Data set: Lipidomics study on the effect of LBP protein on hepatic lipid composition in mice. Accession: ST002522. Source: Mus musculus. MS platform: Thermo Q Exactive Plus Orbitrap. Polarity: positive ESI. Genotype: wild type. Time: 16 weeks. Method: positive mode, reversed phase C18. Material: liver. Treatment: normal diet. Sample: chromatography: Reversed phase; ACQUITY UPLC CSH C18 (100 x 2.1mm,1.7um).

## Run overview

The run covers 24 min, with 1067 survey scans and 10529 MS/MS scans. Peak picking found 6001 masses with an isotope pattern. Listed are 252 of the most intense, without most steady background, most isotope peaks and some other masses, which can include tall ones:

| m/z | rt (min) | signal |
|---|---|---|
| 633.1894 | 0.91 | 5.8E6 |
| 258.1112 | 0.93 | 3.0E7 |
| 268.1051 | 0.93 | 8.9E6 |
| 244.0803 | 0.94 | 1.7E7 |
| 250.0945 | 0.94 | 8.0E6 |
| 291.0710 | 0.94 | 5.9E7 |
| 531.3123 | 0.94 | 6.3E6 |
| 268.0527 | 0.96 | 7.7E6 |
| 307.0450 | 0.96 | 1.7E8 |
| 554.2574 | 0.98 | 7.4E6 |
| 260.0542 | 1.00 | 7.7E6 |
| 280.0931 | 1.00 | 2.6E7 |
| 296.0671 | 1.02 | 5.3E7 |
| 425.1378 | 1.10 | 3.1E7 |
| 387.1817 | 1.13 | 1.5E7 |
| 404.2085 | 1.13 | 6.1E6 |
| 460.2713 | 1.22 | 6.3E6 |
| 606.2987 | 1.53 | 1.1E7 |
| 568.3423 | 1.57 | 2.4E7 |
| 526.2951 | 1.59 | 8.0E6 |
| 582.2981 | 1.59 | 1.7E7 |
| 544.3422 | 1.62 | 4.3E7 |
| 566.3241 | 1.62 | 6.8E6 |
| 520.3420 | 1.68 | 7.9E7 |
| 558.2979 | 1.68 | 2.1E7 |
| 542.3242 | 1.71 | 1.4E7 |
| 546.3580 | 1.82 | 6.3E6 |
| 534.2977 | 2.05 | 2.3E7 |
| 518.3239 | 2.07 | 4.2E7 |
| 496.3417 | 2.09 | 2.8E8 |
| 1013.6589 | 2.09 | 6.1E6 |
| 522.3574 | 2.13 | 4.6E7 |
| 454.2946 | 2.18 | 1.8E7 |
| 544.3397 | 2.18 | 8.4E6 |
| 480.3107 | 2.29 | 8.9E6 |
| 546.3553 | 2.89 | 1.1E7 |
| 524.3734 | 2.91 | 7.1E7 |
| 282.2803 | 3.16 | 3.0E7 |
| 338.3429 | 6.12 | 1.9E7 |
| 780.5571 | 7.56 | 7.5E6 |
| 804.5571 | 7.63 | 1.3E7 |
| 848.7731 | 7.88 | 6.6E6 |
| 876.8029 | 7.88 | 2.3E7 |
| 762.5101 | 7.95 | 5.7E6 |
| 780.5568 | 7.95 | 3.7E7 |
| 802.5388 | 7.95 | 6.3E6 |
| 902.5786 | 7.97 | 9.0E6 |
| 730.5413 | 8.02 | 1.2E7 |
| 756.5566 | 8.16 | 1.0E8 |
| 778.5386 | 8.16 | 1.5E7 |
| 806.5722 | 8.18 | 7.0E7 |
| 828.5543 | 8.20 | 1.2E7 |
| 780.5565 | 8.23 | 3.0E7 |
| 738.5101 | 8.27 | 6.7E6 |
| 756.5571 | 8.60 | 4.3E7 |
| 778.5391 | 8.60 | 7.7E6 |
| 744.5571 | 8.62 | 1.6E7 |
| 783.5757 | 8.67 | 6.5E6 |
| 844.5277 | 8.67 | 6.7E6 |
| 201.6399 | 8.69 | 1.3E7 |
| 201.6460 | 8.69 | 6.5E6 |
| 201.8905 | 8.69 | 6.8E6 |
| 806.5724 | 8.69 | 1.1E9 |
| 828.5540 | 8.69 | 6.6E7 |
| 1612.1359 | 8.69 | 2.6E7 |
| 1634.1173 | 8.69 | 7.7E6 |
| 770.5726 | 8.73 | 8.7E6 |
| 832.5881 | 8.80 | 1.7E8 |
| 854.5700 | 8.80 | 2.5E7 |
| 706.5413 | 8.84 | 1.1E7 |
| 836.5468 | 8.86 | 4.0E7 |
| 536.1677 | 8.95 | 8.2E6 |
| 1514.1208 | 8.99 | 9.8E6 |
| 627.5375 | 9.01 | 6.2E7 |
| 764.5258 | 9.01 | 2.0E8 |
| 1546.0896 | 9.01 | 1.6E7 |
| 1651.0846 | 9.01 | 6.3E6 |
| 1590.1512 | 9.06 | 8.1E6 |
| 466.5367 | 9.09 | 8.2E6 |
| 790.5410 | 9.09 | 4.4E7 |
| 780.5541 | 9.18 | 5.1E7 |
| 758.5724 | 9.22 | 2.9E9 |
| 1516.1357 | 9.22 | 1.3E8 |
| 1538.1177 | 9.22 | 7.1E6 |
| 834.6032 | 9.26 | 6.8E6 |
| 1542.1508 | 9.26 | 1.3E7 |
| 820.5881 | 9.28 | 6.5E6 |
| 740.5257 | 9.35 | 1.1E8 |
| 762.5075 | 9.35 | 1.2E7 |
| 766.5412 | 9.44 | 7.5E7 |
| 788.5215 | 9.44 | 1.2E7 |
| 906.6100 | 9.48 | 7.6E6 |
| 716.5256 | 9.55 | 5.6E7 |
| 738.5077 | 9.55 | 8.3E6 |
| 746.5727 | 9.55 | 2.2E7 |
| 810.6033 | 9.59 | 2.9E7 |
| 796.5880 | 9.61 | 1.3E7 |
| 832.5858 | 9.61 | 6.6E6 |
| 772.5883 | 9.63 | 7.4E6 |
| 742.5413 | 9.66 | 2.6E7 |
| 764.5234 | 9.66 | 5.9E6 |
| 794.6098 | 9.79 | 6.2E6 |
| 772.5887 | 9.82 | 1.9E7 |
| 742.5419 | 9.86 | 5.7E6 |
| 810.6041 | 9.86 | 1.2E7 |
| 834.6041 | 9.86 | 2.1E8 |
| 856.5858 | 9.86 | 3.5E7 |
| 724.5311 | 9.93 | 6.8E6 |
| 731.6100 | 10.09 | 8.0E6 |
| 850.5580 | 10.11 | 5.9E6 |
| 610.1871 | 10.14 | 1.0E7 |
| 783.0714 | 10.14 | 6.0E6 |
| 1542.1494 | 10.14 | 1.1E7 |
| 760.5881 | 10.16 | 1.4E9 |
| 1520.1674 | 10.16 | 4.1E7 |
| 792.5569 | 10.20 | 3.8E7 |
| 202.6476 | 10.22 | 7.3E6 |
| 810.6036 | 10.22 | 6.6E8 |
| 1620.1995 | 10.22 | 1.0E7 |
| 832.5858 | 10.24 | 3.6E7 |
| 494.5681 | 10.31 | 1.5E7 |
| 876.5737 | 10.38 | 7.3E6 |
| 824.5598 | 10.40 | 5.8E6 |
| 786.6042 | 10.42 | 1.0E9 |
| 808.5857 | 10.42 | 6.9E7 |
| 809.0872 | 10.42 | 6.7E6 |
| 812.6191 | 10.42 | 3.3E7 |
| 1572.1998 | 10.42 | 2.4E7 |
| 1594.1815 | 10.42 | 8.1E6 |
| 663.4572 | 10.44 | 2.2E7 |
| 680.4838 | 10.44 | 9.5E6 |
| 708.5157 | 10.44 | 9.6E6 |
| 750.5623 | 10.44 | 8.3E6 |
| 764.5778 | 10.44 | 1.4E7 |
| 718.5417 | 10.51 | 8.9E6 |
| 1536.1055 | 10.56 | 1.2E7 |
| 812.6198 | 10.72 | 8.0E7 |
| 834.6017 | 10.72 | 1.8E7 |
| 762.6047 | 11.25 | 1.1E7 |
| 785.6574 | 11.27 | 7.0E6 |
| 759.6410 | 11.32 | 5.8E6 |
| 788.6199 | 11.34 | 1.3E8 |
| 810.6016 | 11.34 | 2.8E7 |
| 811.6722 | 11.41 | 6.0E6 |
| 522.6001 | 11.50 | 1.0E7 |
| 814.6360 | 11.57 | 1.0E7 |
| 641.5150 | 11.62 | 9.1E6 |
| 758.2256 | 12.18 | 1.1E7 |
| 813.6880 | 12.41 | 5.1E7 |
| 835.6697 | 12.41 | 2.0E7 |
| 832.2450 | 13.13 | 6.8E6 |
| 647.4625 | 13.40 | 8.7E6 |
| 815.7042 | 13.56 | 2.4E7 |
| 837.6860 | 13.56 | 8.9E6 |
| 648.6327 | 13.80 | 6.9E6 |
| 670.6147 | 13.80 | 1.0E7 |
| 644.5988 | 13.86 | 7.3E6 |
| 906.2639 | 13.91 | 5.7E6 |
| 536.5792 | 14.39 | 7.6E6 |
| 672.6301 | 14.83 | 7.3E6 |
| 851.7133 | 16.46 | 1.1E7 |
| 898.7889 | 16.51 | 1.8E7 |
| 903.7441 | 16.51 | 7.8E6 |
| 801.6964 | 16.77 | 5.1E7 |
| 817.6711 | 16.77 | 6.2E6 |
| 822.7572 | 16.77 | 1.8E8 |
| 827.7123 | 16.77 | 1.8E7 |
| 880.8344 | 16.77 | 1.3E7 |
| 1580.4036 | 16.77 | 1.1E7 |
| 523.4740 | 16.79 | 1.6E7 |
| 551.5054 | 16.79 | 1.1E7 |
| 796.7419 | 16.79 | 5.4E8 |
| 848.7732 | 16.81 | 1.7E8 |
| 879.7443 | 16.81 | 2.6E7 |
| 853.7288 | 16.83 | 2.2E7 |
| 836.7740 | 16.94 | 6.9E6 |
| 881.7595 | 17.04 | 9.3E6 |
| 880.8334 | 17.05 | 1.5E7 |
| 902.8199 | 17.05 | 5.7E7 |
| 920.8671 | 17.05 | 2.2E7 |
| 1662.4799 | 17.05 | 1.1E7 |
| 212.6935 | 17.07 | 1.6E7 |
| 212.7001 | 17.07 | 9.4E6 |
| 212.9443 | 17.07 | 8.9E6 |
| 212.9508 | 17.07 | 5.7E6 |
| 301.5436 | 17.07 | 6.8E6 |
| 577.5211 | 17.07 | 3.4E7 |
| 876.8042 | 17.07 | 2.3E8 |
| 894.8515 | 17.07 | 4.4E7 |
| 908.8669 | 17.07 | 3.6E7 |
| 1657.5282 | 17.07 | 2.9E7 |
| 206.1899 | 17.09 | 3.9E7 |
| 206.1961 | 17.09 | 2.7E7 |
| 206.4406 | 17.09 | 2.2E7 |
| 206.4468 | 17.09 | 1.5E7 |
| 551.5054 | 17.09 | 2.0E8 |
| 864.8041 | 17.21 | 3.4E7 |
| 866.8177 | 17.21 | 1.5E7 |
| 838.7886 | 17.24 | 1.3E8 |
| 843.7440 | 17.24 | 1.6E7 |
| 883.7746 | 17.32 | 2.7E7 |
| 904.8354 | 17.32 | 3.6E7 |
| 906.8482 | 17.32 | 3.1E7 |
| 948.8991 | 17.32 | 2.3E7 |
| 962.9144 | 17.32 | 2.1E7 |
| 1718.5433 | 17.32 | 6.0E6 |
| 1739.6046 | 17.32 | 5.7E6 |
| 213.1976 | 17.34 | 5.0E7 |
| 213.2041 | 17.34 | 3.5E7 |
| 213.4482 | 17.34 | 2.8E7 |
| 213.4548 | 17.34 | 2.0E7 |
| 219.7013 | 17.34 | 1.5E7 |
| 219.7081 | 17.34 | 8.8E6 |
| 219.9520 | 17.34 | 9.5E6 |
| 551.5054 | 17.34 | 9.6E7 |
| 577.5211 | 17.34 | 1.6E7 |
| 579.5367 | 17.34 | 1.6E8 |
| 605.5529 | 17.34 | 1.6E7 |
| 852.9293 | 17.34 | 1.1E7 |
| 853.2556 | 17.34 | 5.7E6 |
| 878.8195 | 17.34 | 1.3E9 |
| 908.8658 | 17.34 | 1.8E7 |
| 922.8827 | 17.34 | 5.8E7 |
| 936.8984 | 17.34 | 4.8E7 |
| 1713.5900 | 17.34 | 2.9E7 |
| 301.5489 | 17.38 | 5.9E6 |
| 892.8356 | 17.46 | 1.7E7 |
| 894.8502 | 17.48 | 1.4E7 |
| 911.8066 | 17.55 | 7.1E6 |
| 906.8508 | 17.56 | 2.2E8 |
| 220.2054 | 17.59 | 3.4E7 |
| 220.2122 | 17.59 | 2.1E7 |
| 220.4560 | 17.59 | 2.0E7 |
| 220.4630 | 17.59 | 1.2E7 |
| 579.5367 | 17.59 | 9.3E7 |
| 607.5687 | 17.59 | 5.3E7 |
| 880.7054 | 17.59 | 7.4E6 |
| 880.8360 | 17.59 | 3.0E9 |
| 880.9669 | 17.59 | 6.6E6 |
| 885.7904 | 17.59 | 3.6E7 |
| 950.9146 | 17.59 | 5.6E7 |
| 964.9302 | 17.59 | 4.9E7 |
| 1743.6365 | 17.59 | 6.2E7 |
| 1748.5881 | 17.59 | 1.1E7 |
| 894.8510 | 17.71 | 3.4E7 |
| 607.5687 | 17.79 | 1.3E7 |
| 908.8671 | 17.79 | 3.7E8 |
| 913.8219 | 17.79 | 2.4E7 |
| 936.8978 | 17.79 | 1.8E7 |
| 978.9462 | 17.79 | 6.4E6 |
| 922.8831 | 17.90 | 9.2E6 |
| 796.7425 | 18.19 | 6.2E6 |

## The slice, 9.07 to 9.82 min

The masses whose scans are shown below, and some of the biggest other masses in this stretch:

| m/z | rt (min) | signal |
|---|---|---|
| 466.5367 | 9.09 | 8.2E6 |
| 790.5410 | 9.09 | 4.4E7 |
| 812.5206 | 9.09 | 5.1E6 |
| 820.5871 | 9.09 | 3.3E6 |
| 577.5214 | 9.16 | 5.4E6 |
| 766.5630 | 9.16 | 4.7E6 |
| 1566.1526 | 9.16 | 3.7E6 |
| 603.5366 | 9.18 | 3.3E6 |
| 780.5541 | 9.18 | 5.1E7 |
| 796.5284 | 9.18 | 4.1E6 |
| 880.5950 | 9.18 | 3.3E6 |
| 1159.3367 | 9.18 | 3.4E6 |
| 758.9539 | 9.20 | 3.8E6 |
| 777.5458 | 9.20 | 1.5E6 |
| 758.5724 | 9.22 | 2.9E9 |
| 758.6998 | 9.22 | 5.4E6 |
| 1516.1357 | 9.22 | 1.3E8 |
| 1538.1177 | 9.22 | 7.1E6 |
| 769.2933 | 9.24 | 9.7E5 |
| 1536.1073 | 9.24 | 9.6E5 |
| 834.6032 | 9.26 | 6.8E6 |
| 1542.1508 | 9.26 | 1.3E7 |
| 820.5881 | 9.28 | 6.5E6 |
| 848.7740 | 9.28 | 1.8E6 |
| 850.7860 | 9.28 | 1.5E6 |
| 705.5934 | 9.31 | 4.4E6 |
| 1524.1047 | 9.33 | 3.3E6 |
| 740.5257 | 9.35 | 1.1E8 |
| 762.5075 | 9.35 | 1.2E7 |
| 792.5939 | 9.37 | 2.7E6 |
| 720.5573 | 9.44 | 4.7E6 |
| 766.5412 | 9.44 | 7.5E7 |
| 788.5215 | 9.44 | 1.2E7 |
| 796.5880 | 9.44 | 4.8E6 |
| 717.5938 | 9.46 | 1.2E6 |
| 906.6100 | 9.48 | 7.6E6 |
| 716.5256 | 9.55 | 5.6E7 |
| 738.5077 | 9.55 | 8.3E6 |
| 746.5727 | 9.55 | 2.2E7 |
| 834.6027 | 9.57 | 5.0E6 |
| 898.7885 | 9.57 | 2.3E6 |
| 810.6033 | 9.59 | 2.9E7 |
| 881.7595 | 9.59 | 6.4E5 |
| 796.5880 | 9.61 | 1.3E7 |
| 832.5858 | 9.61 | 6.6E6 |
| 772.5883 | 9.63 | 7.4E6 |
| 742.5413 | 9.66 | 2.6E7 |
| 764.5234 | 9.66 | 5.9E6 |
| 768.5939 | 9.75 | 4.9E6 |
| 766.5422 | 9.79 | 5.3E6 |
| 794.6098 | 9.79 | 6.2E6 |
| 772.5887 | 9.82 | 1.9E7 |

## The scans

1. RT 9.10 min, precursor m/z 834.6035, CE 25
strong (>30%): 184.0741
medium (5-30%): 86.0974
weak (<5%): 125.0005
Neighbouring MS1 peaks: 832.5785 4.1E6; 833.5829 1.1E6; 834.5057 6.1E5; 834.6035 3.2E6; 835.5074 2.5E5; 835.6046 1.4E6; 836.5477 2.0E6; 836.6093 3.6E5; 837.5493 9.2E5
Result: Lipid: PC 40:6 (C48H84NO8P, [M+H]+). Sum composition; the individual chains are not resolved.
Assigned peaks: 184.0741 C5H15NO4P+; 86.0974 C5H12N+

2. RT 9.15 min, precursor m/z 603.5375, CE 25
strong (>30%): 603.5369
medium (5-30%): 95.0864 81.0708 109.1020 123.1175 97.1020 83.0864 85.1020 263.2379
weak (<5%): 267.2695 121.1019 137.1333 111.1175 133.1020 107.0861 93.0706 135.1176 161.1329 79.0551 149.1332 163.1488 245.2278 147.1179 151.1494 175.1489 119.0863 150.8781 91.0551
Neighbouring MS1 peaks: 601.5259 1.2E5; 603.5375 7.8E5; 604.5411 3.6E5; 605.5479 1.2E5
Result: Composition C39H71O4+; not identified further. Class: Glycerolipids.
Assigned peaks: 603.5369 C39H71O4+ precursor; 267.2695 C18H35O+; 245.2278 C18H29+; 175.1489 C13H19+; 163.1488 C12H19+; 161.1329 C12H17+; 151.1494 C11H19+; 149.1332 C11H17+; 147.1179 C11H15+; 137.1333 C10H17+; 135.1176 C10H15+; 133.1020 C10H13+; 123.1175 C9H15+; 121.1019 C9H13+; 119.0863 C9H11+; 111.1175 C8H15+; 109.1020 C8H13+; 107.0861 C8H11+; 97.1020 C7H13+; 95.0864 C7H11+; 93.0706 C7H9+; 91.0551 C7H7+; 85.1020 C6H13+; 83.0864 C6H11+; 81.0708 C6H9+; 79.0551 C6H7+

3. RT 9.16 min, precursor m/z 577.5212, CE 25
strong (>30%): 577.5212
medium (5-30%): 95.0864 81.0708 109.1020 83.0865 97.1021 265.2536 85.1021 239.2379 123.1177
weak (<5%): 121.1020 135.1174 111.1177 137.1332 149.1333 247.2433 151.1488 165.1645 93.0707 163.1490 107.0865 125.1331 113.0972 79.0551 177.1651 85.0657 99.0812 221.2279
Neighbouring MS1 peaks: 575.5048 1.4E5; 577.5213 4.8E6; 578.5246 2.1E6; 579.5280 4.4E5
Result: Composition C37H69O4+; not identified further. Class: Glycerolipids.
Assigned peaks: 577.5212 C37H69O4+ precursor; 247.2433 C18H31+; 165.1645 C12H21+; 163.1490 C12H19+; 151.1488 C11H19+; 149.1333 C11H17+; 137.1332 C10H17+; 135.1174 C10H15+; 125.1331 C9H17+; 123.1177 C9H15+; 121.1020 C9H13+; 113.0972 C7H13O+; 111.1177 C8H15+; 109.1020 C8H13+; 107.0865 C8H11+; 97.1021 C7H13+; 95.0864 C7H11+; 93.0707 C7H9+; 85.1021 C6H13+; 83.0865 C6H11+; 81.0708 C6H9+

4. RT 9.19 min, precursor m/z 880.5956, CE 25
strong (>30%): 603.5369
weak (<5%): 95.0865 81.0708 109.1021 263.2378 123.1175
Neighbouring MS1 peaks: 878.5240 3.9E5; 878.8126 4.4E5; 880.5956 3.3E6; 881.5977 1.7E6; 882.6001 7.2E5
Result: Fragments are those of a phosphatidylinositol. Mass fits PI 36:2, C45H83O13P, as [M+NH4]+. Only the total of carbons and double bonds is known.
Assigned peaks: 95.0865 C7H11+

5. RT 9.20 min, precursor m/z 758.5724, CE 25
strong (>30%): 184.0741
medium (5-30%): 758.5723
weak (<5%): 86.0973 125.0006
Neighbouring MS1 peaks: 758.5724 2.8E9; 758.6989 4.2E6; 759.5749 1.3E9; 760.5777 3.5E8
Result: Lipid PC 34:2 (C42H80NO8P, [M+H]+); chains and positions are not fixed.
Assigned peaks: 758.5723 C42H81NO8P+ precursor; 184.0741 C5H15NO4P+; 86.0973 C5H12N+

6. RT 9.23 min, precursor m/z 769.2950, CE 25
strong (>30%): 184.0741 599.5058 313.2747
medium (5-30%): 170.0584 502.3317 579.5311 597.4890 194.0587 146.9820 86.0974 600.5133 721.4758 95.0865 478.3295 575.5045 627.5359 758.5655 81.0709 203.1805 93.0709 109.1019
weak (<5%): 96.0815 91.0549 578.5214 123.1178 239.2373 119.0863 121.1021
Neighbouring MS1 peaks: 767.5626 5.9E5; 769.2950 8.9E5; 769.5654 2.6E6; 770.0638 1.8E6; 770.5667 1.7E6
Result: Fragments with one fitting formula: 109.1019 C8H13+, 95.0865 C7H11+, 93.0709 C7H9+, 86.0974 C5H12N+, 81.0709 C6H9+. The spectrum may be mixed.

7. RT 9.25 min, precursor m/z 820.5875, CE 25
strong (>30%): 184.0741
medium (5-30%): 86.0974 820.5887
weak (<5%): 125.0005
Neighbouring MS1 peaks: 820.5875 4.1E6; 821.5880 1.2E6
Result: Likely formula C47H82NO8P ([M+H]+, ion C47H83NO8P+). Class: Glycerophospholipids.
Assigned peaks: 820.5887 C47H83NO8P+ precursor; 184.0741 C5H15NO4P+; 86.0974 C5H12N+

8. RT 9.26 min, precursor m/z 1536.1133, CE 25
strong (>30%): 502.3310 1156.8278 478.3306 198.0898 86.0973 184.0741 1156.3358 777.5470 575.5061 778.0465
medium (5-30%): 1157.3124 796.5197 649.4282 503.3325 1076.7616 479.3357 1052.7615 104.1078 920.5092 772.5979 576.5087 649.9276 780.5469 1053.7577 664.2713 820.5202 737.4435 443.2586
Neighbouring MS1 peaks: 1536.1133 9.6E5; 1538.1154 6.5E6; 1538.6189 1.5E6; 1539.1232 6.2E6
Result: Tentatively the lipid PE 38:4 (C43H78NO8P, [2M+H]+). Another ion of the same compound would help confirm this.
Assigned peaks: 1156.8278 C67H115NO12P+; 198.0898 C6H17NO4P+; 184.0741 C5H15NO4P+; 104.1078 C5H14NO+; 86.0973 C5H12N+

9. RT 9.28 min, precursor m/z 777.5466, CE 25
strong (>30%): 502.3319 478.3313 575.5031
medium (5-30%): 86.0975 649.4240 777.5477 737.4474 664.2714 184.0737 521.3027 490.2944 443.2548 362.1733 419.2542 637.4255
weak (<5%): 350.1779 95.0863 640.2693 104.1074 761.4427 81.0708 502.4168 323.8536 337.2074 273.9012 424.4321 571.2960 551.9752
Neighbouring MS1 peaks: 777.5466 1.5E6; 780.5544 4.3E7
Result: Likely multiply charged ion. Another ion of the same compound would help confirm this.

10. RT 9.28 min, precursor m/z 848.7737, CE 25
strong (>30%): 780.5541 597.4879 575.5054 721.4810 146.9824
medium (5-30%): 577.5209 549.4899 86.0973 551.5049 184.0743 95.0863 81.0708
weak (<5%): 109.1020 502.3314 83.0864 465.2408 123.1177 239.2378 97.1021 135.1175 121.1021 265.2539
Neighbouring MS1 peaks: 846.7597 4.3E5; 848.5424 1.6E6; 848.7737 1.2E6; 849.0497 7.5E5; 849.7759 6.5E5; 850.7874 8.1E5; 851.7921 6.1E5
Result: Composition C53H102NO6+; not identified further. Some main peaks are unassigned, so the spectrum may be mixed. The spectrum may be mixed.

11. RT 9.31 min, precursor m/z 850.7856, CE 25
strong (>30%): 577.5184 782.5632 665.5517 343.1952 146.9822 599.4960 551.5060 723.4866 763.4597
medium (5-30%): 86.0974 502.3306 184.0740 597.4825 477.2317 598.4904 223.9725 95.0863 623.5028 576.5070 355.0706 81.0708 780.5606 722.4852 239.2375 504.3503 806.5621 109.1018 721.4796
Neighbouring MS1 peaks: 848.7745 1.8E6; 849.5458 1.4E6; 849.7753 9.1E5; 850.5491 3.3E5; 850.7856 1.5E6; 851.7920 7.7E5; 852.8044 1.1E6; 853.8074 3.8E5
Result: Fragments with one fitting formula: 109.1018 C8H13+, 95.0863 C7H11+, 86.0974 C5H12N+, 81.0708 C6H9+.

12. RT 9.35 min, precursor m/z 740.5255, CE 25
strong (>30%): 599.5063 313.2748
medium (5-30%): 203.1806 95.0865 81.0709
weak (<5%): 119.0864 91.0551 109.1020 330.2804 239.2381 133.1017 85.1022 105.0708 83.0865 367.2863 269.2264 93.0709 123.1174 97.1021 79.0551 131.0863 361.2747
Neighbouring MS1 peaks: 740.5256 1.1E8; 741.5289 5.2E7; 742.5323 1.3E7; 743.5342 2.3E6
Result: Lipid: PE 36:4 (C41H74NO8P, [M+H]+). Sum composition; the individual chains are not resolved.
Assigned peaks: 599.5063 C39H67O4+; 239.2381 C16H31O+; 203.1806 C15H23+; 119.0864 C9H11+; 109.1020 C8H13+; 95.0865 C7H11+; 91.0551 C7H7+; 81.0709 C6H9+

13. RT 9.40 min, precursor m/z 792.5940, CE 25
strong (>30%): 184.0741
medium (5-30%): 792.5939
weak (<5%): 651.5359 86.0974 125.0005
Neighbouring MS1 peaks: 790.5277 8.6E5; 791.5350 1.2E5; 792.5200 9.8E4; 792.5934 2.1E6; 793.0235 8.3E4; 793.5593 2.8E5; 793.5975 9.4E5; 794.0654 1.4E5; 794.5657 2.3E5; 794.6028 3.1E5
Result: ether phosphatidylcholine; PC O-38:6; C46H82NO7P; [M+H]+. Sum composition; the individual chains are not resolved.
Assigned peaks: 792.5939 C46H83NO7P+ precursor; 651.5359 C36H76O7P+; 184.0741 C5H15NO4P+; 86.0974 C5H12N+

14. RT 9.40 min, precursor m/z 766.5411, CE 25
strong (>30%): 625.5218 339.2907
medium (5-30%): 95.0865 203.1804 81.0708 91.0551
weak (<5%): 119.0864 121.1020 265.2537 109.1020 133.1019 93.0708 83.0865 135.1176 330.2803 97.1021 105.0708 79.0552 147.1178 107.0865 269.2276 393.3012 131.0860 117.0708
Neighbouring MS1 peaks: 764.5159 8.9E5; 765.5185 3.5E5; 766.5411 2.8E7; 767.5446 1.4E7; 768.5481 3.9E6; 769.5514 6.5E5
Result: Lipid: PE 38:5 (C43H76NO8P, [M+H]+). Only the total of carbons and double bonds is known.
Assigned peaks: 203.1804 C15H23+; 121.1020 C9H13+; 119.0864 C9H11+; 95.0865 C7H11+; 91.0551 C7H7+; 81.0708 C6H9+

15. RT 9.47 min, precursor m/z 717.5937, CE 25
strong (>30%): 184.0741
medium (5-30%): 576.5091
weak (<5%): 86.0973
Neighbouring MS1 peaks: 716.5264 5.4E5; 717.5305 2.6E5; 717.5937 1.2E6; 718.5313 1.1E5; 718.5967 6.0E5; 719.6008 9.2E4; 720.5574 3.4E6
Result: Likely formula C40H81N2O6P ([M+H]+, ion C40H82N2O6P+). Class: Sphingolipids.
Assigned peaks: 184.0741 C5H15NO4P+

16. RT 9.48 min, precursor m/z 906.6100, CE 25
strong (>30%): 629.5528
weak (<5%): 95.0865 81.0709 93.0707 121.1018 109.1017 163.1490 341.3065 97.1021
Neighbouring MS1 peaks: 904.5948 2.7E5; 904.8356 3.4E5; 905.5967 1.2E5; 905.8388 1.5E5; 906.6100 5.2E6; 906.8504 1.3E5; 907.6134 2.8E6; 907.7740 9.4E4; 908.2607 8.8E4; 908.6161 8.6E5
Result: phosphatidylinositol; PI 38:3; C47H85O13P; [M+NH4]+. Sum composition; the individual chains are not resolved.
Assigned peaks: 95.0865 C7H11+

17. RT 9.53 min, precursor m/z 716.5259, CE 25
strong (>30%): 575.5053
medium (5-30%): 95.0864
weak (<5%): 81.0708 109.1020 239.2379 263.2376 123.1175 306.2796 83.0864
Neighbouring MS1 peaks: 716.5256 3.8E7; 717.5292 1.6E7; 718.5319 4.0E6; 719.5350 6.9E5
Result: Lipid: PE 34:2 (C39H74NO8P, [M+H]+).
Assigned peaks: 95.0864 C7H11+; 81.0708 C6H9+

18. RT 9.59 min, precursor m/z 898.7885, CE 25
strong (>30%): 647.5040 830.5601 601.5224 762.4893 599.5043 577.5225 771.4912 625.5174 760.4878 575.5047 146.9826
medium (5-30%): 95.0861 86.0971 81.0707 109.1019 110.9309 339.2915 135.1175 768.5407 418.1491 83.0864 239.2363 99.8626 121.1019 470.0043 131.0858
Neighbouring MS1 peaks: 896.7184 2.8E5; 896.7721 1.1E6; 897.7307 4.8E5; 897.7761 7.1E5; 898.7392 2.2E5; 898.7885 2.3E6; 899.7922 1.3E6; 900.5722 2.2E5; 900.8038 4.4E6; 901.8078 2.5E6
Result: Composition C57H104NO6+; not identified further.

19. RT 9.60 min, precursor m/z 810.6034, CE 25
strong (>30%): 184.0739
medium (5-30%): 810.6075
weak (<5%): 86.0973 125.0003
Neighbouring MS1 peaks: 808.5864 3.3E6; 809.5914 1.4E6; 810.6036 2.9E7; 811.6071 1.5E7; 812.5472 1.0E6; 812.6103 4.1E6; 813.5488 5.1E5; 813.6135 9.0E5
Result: Likely formula C46H84NO8P ([M+H]+, ion C46H85NO8P+). Class: Glycerophospholipids.
Assigned peaks: 810.6075 C46H85NO8P+ precursor; 184.0739 C5H15NO4P+; 86.0973 C5H12N+

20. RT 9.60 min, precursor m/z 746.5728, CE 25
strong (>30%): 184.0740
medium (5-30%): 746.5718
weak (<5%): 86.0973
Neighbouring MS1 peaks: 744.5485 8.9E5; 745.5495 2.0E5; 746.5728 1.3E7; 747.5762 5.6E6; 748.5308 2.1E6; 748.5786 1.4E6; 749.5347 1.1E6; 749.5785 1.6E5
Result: Likely formula C41H80NO8P ([M+H]+, ion C41H81NO8P+). Class: Glycerophospholipids.
Assigned peaks: 746.5718 C41H81NO8P+ precursor; 184.0740 C5H15NO4P+

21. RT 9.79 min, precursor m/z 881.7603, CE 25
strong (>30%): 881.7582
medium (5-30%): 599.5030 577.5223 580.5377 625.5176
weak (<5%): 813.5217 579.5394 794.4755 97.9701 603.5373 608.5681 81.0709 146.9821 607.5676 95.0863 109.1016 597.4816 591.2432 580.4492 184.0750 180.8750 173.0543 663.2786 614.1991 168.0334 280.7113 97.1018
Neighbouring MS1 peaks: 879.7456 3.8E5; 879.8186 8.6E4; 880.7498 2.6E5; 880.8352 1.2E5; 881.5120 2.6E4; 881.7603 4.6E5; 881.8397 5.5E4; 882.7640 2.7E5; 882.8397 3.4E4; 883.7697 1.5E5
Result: Fragments with one fitting formula: 109.1016 C8H13+, 97.1018 C7H13+, 95.0863 C7H11+, 81.0709 C6H9+.

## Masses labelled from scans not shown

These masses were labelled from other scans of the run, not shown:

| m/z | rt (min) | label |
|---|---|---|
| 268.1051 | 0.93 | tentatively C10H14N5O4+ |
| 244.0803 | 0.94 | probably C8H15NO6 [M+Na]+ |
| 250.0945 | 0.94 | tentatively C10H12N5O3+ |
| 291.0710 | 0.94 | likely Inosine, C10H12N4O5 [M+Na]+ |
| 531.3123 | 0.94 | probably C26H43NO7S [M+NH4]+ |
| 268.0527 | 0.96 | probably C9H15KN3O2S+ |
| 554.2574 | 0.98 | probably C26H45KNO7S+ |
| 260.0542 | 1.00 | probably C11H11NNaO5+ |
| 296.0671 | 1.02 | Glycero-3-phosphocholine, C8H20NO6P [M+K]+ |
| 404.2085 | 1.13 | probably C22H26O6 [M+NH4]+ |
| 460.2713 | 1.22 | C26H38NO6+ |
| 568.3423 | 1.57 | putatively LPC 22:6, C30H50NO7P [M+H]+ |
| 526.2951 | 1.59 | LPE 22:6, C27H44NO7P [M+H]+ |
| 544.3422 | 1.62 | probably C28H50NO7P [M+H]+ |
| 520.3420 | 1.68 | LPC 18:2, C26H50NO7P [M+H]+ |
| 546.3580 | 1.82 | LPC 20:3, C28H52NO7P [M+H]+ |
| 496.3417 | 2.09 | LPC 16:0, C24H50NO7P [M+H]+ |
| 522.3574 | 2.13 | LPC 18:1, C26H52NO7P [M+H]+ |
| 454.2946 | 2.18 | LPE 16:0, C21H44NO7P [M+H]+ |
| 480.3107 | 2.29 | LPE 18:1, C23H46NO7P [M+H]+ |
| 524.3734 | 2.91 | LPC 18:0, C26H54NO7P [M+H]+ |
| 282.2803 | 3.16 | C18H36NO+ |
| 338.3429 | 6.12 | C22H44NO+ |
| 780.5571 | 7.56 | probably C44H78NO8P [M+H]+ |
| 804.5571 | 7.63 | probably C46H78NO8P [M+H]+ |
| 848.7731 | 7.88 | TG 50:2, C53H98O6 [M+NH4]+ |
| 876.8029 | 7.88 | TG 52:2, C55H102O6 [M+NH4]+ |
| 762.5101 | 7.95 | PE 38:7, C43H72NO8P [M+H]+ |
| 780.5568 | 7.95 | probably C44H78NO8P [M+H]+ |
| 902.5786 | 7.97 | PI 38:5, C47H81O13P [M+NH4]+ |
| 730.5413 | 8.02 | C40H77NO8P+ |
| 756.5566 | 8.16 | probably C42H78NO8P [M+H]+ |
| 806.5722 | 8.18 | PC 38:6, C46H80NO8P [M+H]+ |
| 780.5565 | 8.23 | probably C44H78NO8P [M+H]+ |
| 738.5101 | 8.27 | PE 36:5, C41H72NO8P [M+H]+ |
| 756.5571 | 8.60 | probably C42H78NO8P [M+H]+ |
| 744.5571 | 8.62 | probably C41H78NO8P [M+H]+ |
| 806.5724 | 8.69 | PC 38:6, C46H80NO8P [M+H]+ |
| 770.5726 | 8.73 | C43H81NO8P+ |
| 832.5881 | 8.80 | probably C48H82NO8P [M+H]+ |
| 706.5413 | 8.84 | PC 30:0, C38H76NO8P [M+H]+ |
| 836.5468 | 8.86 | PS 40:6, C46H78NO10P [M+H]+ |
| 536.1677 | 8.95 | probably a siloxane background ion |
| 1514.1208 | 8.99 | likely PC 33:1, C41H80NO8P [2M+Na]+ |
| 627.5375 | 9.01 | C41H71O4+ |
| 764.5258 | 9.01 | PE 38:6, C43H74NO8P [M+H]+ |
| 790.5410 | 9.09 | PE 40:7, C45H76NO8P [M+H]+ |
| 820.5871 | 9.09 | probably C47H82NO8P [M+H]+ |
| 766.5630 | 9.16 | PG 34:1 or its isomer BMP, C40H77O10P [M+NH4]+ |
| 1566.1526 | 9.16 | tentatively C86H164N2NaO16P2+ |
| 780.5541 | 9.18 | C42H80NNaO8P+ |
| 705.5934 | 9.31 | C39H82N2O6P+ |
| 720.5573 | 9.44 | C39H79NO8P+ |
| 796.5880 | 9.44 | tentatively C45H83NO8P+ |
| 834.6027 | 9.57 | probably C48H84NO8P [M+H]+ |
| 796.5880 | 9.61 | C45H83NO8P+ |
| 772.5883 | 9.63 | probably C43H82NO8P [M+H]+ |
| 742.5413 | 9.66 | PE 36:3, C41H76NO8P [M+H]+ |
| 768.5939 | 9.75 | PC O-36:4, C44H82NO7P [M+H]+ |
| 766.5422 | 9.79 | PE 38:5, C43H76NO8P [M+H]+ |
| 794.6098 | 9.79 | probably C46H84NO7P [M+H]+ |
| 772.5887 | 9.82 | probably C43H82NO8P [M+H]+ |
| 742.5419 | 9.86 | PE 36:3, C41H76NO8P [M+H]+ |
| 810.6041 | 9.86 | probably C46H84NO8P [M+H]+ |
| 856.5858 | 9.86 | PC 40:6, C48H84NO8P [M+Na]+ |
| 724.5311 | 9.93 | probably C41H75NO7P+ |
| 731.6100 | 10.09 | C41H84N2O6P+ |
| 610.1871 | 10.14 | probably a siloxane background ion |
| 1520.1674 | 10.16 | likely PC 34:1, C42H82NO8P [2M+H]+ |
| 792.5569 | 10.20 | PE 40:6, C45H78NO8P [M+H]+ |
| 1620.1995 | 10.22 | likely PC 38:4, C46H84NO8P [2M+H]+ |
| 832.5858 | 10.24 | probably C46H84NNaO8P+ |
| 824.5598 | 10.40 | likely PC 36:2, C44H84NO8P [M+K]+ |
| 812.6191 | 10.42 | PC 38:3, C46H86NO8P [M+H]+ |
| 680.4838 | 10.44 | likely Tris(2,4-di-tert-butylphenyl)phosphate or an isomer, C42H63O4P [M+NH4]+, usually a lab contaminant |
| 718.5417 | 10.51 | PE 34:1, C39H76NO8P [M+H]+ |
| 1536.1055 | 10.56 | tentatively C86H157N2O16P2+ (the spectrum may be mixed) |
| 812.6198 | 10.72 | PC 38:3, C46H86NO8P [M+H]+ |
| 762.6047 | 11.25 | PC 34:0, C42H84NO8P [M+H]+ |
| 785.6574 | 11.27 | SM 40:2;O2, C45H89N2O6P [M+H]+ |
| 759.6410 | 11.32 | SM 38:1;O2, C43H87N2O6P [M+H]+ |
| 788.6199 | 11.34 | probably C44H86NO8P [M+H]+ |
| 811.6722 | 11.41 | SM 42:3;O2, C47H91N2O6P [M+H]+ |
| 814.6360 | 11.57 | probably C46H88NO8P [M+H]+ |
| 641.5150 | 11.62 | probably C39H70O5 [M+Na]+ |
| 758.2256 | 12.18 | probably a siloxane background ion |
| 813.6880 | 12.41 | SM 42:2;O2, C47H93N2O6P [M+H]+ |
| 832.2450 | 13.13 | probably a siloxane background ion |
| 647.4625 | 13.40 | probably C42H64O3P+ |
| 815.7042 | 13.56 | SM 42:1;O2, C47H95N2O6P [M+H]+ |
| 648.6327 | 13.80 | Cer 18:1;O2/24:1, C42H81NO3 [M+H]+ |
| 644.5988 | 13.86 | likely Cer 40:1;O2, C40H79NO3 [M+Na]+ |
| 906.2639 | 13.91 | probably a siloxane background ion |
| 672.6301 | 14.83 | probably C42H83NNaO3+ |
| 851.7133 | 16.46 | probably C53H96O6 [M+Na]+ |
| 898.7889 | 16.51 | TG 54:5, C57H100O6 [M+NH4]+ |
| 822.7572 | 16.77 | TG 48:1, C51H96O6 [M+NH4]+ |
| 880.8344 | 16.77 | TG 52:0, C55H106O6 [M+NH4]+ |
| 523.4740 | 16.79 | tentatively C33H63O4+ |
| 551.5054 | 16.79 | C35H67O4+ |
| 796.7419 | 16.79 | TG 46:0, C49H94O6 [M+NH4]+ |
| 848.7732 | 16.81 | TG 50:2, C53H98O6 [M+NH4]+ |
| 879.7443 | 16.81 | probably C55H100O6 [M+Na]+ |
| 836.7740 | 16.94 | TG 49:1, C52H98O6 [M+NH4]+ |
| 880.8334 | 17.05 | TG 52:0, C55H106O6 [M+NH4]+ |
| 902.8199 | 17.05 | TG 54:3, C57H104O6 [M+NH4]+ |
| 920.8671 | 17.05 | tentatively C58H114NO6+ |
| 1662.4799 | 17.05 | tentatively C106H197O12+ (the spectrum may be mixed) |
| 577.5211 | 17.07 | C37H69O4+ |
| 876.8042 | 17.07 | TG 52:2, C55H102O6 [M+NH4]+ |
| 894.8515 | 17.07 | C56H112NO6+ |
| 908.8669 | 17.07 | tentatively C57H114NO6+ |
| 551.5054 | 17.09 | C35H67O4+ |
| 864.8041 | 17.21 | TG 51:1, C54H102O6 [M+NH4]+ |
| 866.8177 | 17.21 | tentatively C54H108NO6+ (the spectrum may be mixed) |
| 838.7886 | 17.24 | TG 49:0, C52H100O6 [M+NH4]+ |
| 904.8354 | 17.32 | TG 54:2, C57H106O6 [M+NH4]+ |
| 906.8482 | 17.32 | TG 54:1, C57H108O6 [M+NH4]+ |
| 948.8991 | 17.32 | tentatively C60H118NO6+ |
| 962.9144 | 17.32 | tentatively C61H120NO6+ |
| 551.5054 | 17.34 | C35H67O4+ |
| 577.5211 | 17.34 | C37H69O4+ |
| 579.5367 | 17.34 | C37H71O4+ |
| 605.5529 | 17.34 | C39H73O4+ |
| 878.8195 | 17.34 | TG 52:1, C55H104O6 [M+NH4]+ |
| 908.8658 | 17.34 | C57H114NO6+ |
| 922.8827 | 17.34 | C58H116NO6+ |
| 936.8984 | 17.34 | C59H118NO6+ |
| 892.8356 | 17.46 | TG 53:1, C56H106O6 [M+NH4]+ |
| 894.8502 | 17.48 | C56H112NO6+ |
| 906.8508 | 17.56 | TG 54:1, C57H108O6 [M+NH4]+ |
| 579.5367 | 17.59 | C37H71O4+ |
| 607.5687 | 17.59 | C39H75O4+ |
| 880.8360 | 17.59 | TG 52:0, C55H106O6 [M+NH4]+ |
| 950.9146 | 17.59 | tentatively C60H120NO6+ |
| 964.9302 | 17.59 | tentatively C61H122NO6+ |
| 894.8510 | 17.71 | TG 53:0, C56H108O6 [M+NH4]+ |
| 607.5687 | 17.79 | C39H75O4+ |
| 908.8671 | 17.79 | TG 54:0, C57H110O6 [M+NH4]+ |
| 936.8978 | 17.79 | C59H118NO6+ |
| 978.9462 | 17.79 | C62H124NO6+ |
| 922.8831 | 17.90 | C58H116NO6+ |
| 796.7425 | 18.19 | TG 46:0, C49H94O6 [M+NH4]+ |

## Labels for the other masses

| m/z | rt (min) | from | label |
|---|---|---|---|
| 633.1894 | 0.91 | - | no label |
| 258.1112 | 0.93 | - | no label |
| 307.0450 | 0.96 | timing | probably [M+K]+ of the molecule that gives 291.0710 (likely Inosine) |
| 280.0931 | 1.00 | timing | probably [M+Na]+ of the molecule that gives 296.0671 (Glycero-3-phosphocholine) |
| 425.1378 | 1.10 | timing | probably [M+K]+ of the molecule that gives 404.2085 (C22H26O6) |
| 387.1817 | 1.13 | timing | probably [M+H]+ of the molecule that gives 404.2085 (C22H26O6) |
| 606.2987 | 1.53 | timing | probably [M+K]+ of the molecule that gives 568.3423 (putatively LPC 22:6) |
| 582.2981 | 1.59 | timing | probably [M+K]+ of the molecule that gives 544.3422 (C28H50NO7P) |
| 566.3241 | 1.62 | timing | probably [M+Na]+ of the molecule that gives 544.3422 (C28H50NO7P) |
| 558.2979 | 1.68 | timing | probably [M+K]+ of the molecule that gives 520.3420 (LPC 18:2) |
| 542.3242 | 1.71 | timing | probably [M+Na]+ of the molecule that gives 520.3420 (LPC 18:2) |
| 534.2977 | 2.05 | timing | probably [M+K]+ of the molecule that gives 496.3417 (LPC 16:0) |
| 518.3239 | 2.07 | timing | probably [M+Na]+ of the molecule that gives 496.3417 (LPC 16:0) |
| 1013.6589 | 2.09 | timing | probably [2M+Na]+ of the molecule that gives 496.3417 (LPC 16:0) |
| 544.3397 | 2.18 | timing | probably [M+Na]+ of the molecule that gives 522.3574 (LPC 18:1) |
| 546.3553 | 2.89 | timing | probably [M+Na]+ of the molecule that gives 524.3734 (LPC 18:0) |
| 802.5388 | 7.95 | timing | probably [M+Na]+ of the molecule that gives 780.5568 (C44H78NO8P) |
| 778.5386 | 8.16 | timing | probably [M+Na]+ of the molecule that gives 756.5566 (C42H78NO8P) |
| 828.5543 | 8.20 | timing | probably [M+Na]+ of the molecule that gives 806.5722 (PC 38:6) |
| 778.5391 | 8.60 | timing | probably [M+Na]+ of the molecule that gives 756.5571 (C42H78NO8P) |
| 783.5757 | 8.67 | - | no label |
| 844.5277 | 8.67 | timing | probably [M+K]+ of the molecule that gives 806.5724 (PC 38:6) |
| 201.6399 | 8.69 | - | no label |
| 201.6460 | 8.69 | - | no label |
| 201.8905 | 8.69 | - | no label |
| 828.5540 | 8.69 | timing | probably [M+Na]+ of the molecule that gives 806.5724 (PC 38:6) |
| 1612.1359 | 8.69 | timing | probably [2M+H]+ of the molecule that gives 806.5724 (PC 38:6) |
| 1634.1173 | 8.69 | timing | probably [2M+Na]+ of the molecule that gives 806.5724 (PC 38:6) |
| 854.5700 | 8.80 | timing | probably [M+Na]+ of the molecule that gives 832.5881 (C48H82NO8P) |
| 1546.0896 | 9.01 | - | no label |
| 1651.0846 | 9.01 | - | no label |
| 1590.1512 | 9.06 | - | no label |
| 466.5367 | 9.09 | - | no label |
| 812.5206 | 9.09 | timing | probably [M+Na]+ of the molecule that gives 790.5410 (PE 40:7) |
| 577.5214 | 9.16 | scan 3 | C37H69O4+ |
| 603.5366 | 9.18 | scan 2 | C39H71O4+ |
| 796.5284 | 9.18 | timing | probably [M+K]+ of the molecule that gives 780.5541 (C42H80NO8P) |
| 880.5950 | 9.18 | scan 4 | PI 36:2, C45H83O13P [M+NH4]+ |
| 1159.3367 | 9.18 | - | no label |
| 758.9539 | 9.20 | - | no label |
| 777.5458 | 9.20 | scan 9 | probably a multiply charged ion |
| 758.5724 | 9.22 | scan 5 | PC 34:2, C42H80NO8P [M+H]+ |
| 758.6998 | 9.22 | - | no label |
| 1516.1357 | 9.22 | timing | probably [2M+H]+ of the molecule that gives 758.5724 (PC 34:2) |
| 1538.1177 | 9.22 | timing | probably [2M+Na]+ of the molecule that gives 758.5724 (PC 34:2) |
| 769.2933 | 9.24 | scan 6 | no label |
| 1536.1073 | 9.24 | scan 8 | tentatively PE 38:4, C43H78NO8P [2M+H]+ |
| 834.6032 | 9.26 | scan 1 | PC 40:6, C48H84NO8P [M+H]+ |
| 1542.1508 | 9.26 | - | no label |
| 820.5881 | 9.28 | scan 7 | probably C47H82NO8P [M+H]+ |
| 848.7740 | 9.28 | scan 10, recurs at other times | probably C53H102NO6+ (the spectrum may be mixed) (perhaps background, or a peak's tail) |
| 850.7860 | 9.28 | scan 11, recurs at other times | no label (perhaps background, or a peak's tail) |
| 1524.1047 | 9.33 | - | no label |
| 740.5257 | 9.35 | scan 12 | PE 36:4, C41H74NO8P [M+H]+ |
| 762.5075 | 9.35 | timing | probably [M+Na]+ of the molecule that gives 740.5257 (PE 36:4) |
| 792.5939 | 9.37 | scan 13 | PC O-38:6, C46H82NO7P [M+H]+ |
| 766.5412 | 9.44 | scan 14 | PE 38:5, C43H76NO8P [M+H]+ |
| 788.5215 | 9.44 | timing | probably [M+Na]+ of the molecule that gives 766.5412 (PE 38:5) |
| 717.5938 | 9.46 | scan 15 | probably C40H81N2O6P [M+H]+ |
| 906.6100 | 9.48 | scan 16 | PI 38:3, C47H85O13P [M+NH4]+ |
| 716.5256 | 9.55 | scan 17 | PE 34:2, C39H74NO8P [M+H]+ |
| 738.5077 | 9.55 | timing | probably [M+Na]+ of the molecule that gives 716.5256 (PE 34:2) |
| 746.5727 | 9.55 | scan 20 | probably C41H80NO8P [M+H]+ |
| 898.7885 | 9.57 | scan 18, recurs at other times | probably C57H104NO6+ (perhaps background, or a peak's tail) |
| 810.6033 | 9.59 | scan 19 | probably C46H84NO8P [M+H]+ |
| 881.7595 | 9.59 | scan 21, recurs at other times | no label (perhaps background, or a peak's tail) |
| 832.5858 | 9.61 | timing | probably [M+Na]+ of the molecule that gives 810.6033 (C46H84NO8P) |
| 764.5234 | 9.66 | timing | probably [M+Na]+ of the molecule that gives 742.5413 (PE 36:3) |
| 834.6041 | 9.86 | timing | probably [M+H]+ of the molecule that gives 856.5858 (PC 40:6) |
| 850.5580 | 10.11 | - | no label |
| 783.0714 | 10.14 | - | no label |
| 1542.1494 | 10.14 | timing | probably [2M+Na]+ of the molecule that gives 1520.1674 (likely PC 34:1) |
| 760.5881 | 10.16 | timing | probably [M+H]+ of the molecule that gives 1520.1674 (likely PC 34:1) |
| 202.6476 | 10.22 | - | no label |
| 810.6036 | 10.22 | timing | probably [M+H]+ of the molecule that gives 1620.1995 (likely PC 38:4) |
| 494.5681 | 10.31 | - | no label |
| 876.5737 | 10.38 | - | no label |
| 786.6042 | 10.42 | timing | probably [M+H]+ of the molecule that gives 824.5598 (likely PC 36:2) |
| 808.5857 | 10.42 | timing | probably [M+Na]+ of the molecule that gives 824.5598 (likely PC 36:2) |
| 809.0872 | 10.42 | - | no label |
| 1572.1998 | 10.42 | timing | probably [2M+H]+ of the molecule that gives 824.5598 (likely PC 36:2) |
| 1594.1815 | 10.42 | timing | probably [2M+Na]+ of the molecule that gives 824.5598 (likely PC 36:2) |
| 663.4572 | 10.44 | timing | probably [M+H]+ of the molecule that gives 680.4838 (likely Tris(2,4-di-tert-butylphenyl)phosphate or an isomer), usually a lab contaminant |
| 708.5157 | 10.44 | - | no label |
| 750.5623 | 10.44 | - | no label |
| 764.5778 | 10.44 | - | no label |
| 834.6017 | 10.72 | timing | probably [M+Na]+ of the molecule that gives 812.6198 (PC 38:3) |
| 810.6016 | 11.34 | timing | probably [M+Na]+ of the molecule that gives 788.6199 (C44H86NO8P) |
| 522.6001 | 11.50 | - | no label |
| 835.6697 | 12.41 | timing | probably [M+Na]+ of the molecule that gives 813.6880 (SM 42:2;O2) |
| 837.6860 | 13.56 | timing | probably [M+Na]+ of the molecule that gives 815.7042 (SM 42:1;O2) |
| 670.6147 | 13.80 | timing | probably [M+Na]+ of the molecule that gives 648.6327 (Cer 18:1;O2/24:1) |
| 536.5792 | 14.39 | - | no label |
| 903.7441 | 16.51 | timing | probably [M+Na]+ of the molecule that gives 898.7889 (TG 54:5) |
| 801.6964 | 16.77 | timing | probably [M+Na]+ of the molecule that gives 796.7419 (TG 46:0) |
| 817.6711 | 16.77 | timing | probably [M+K]+ of the molecule that gives 796.7419 (TG 46:0) |
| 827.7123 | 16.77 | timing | probably [M+Na]+ of the molecule that gives 822.7572 (TG 48:1) |
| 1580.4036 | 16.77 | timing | probably [2M+Na]+ of the molecule that gives 796.7419 (TG 46:0) |
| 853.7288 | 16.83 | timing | probably [M+Na]+ of the molecule that gives 848.7732 (TG 50:2) |
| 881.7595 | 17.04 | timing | probably [M+Na]+ of the molecule that gives 876.8042 (TG 52:2) |
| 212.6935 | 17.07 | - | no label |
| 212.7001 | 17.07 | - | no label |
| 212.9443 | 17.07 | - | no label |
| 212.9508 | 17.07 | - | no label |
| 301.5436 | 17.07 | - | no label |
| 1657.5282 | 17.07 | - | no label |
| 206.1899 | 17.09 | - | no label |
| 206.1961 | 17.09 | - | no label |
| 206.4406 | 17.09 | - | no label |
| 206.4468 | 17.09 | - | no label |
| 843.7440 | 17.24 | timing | probably [M+Na]+ of the molecule that gives 838.7886 (TG 49:0) |
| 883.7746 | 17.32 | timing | probably [M+Na]+ of the molecule that gives 878.8195 (TG 52:1) |
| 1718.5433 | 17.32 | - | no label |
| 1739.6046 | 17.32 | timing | probably [2M+NH4]+ of the molecule that gives 878.8195 (TG 52:1) |
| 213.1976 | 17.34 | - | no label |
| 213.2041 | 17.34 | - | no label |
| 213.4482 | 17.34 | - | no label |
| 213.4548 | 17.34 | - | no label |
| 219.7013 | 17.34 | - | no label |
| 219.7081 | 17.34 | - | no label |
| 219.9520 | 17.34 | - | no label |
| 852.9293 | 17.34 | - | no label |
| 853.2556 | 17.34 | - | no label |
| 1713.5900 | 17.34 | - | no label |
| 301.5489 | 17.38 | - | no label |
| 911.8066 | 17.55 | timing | probably [M+Na]+ of the molecule that gives 906.8508 (TG 54:1) |
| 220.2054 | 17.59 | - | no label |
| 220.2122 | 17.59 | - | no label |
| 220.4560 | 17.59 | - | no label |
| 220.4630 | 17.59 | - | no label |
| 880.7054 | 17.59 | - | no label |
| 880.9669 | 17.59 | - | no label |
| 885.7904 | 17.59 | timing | probably [M+Na]+ of the molecule that gives 880.8360 (TG 52:0) |
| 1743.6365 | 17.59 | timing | probably [2M+NH4]+ of the molecule that gives 880.8360 (TG 52:0) |
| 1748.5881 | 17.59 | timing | probably [2M+Na]+ of the molecule that gives 880.8360 (TG 52:0) |
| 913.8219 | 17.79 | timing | probably [M+Na]+ of the molecule that gives 908.8671 (TG 54:0) |

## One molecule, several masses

- At 0.94 min, 2 masses probably come from one molecule, likely Inosine (C10H12N4O5): 291.0710 [M+Na]+ and 307.0450 [M+K]+.
- At 1.02 min, 2 masses probably come from one molecule, Glycero-3-phosphocholine (C8H20NO6P): 296.0671 [M+K]+ and 280.0931 [M+Na]+.
- At 1.13 min, 3 masses probably come from one molecule, C22H26O6: 404.2085 [M+NH4]+, 387.1817 [M+H]+ and 425.1378 [M+K]+.
- At 1.57 min, 2 masses probably come from one molecule, putatively LPC 22:6 (C30H50NO7P): 568.3423 [M+H]+ and 606.2987 [M+K]+.
- At 1.62 min, 3 masses probably come from one molecule, C28H50NO7P: 544.3422 [M+H]+, 566.3241 [M+Na]+ and 582.2981 [M+K]+.
- At 1.68 min, 3 masses probably come from one molecule, LPC 18:2 (C26H50NO7P): 520.3420 [M+H]+, 542.3242 [M+Na]+ and 558.2979 [M+K]+.
- At 2.09 min, 4 masses probably come from one molecule, LPC 16:0 (C24H50NO7P): 496.3417 [M+H]+, 518.3239 [M+Na]+, 534.2977 [M+K]+ and 1013.6589 [2M+Na]+.
- At 2.13 min, 2 masses probably come from one molecule, LPC 18:1 (C26H52NO7P): 522.3574 [M+H]+ and 544.3397 [M+Na]+.
- At 2.91 min, 2 masses probably come from one molecule, LPC 18:0 (C26H54NO7P): 524.3734 [M+H]+ and 546.3553 [M+Na]+.
- At 7.95 min, 2 masses probably come from one molecule, C44H78NO8P: 780.5568 [M+H]+ and 802.5388 [M+Na]+.
- At 8.16 min, 2 masses probably come from one molecule, C42H78NO8P: 756.5566 [M+H]+ and 778.5386 [M+Na]+.
- At 8.18 min, 2 masses probably come from one molecule, PC 38:6 (C46H80NO8P): 806.5722 [M+H]+ and 828.5543 [M+Na]+.
- At 8.60 min, 2 masses probably come from one molecule, C42H78NO8P: 756.5571 [M+H]+ and 778.5391 [M+Na]+.
- At 8.69 min, 5 masses probably come from one molecule, PC 38:6 (C46H80NO8P): 806.5724 [M+H]+, 828.5540 [M+Na]+, 844.5277 [M+K]+, 1612.1359 [2M+H]+ and 1634.1173 [2M+Na]+.
- At 8.80 min, 2 masses probably come from one molecule, C48H82NO8P: 832.5881 [M+H]+ and 854.5700 [M+Na]+.
- At 9.09 min, 2 masses probably come from one molecule, PE 40:7 (C45H76NO8P): 790.5410 [M+H]+ and 812.5206 [M+Na]+.
- At 9.18 min, 2 masses probably come from one molecule, C42H80NO8P: 780.5541 [M+Na]+ and 796.5284 [M+K]+.
- At 9.22 min, 3 masses probably come from one molecule, PC 34:2 (C42H80NO8P): 758.5724 [M+H]+, 1516.1357 [2M+H]+ and 1538.1177 [2M+Na]+.
- At 9.35 min, 2 masses probably come from one molecule, PE 36:4 (C41H74NO8P): 740.5257 [M+H]+ and 762.5075 [M+Na]+.
- At 9.44 min, 2 masses probably come from one molecule, PE 38:5 (C43H76NO8P): 766.5412 [M+H]+ and 788.5215 [M+Na]+.
- At 9.55 min, 2 masses probably come from one molecule, PE 34:2 (C39H74NO8P): 716.5256 [M+H]+ and 738.5077 [M+Na]+.
- At 9.59 min, 2 masses probably come from one molecule, C46H84NO8P: 810.6033 [M+H]+ and 832.5858 [M+Na]+.
- At 9.66 min, 2 masses probably come from one molecule, PE 36:3 (C41H76NO8P): 742.5413 [M+H]+ and 764.5234 [M+Na]+.
- At 9.86 min, 2 masses probably come from one molecule, PC 40:6 (C48H84NO8P): 856.5858 [M+Na]+ and 834.6041 [M+H]+.
- At 10.16 min, 3 masses probably come from one molecule, likely PC 34:1 (C42H82NO8P): 1520.1674 [2M+H]+, 760.5881 [M+H]+ and 1542.1494 [2M+Na]+.
- At 10.22 min, 2 masses probably come from one molecule, likely PC 38:4 (C46H84NO8P): 1620.1995 [2M+H]+ and 810.6036 [M+H]+.
- At 10.40 min, 5 masses probably come from one molecule, likely PC 36:2 (C44H84NO8P): 824.5598 [M+K]+, 786.6042 [M+H]+, 808.5857 [M+Na]+, 1572.1998 [2M+H]+ and 1594.1815 [2M+Na]+.
- At 10.44 min, 2 masses probably come from one molecule, likely Tris(2,4-di-tert-butylphenyl)phosphate or an isomer (C42H63O4P), usually a lab contaminant: 680.4838 [M+NH4]+ and 663.4572 [M+H]+.
- At 10.72 min, 2 masses probably come from one molecule, PC 38:3 (C46H86NO8P): 812.6198 [M+H]+ and 834.6017 [M+Na]+.
- At 11.34 min, 2 masses probably come from one molecule, C44H86NO8P: 788.6199 [M+H]+ and 810.6016 [M+Na]+.
- At 12.41 min, 2 masses probably come from one molecule, SM 42:2;O2 (C47H93N2O6P): 813.6880 [M+H]+ and 835.6697 [M+Na]+.
- At 13.56 min, 2 masses probably come from one molecule, SM 42:1;O2 (C47H95N2O6P): 815.7042 [M+H]+ and 837.6860 [M+Na]+.
- At 13.80 min, 2 masses probably come from one molecule, Cer 18:1;O2/24:1 (C42H81NO3): 648.6327 [M+H]+ and 670.6147 [M+Na]+.
- At 16.51 min, 2 masses probably come from one molecule, TG 54:5 (C57H100O6): 898.7889 [M+NH4]+ and 903.7441 [M+Na]+.
- At 16.77 min, 2 masses probably come from one molecule, TG 48:1 (C51H96O6): 822.7572 [M+NH4]+ and 827.7123 [M+Na]+.
- At 16.79 min, 4 masses probably come from one molecule, TG 46:0 (C49H94O6): 796.7419 [M+NH4]+, 801.6964 [M+Na]+, 817.6711 [M+K]+ and 1580.4036 [2M+Na]+.
- At 16.81 min, 2 masses probably come from one molecule, TG 50:2 (C53H98O6): 848.7732 [M+NH4]+ and 853.7288 [M+Na]+.
- At 17.07 min, 2 masses probably come from one molecule, TG 52:2 (C55H102O6): 876.8042 [M+NH4]+ and 881.7595 [M+Na]+.
- At 17.24 min, 2 masses probably come from one molecule, TG 49:0 (C52H100O6): 838.7886 [M+NH4]+ and 843.7440 [M+Na]+.
- At 17.34 min, 3 masses probably come from one molecule, TG 52:1 (C55H104O6): 878.8195 [M+NH4]+, 883.7746 [M+Na]+ and 1739.6046 [2M+NH4]+.
- At 17.56 min, 2 masses probably come from one molecule, TG 54:1 (C57H108O6): 906.8508 [M+NH4]+ and 911.8066 [M+Na]+.
- At 17.59 min, 4 masses probably come from one molecule, TG 52:0 (C55H106O6): 880.8360 [M+NH4]+, 885.7904 [M+Na]+, 1748.5881 [2M+Na]+ and 1743.6365 [2M+NH4]+.
- At 17.79 min, 2 masses probably come from one molecule, TG 54:0 (C57H110O6): 908.8671 [M+NH4]+ and 913.8219 [M+Na]+.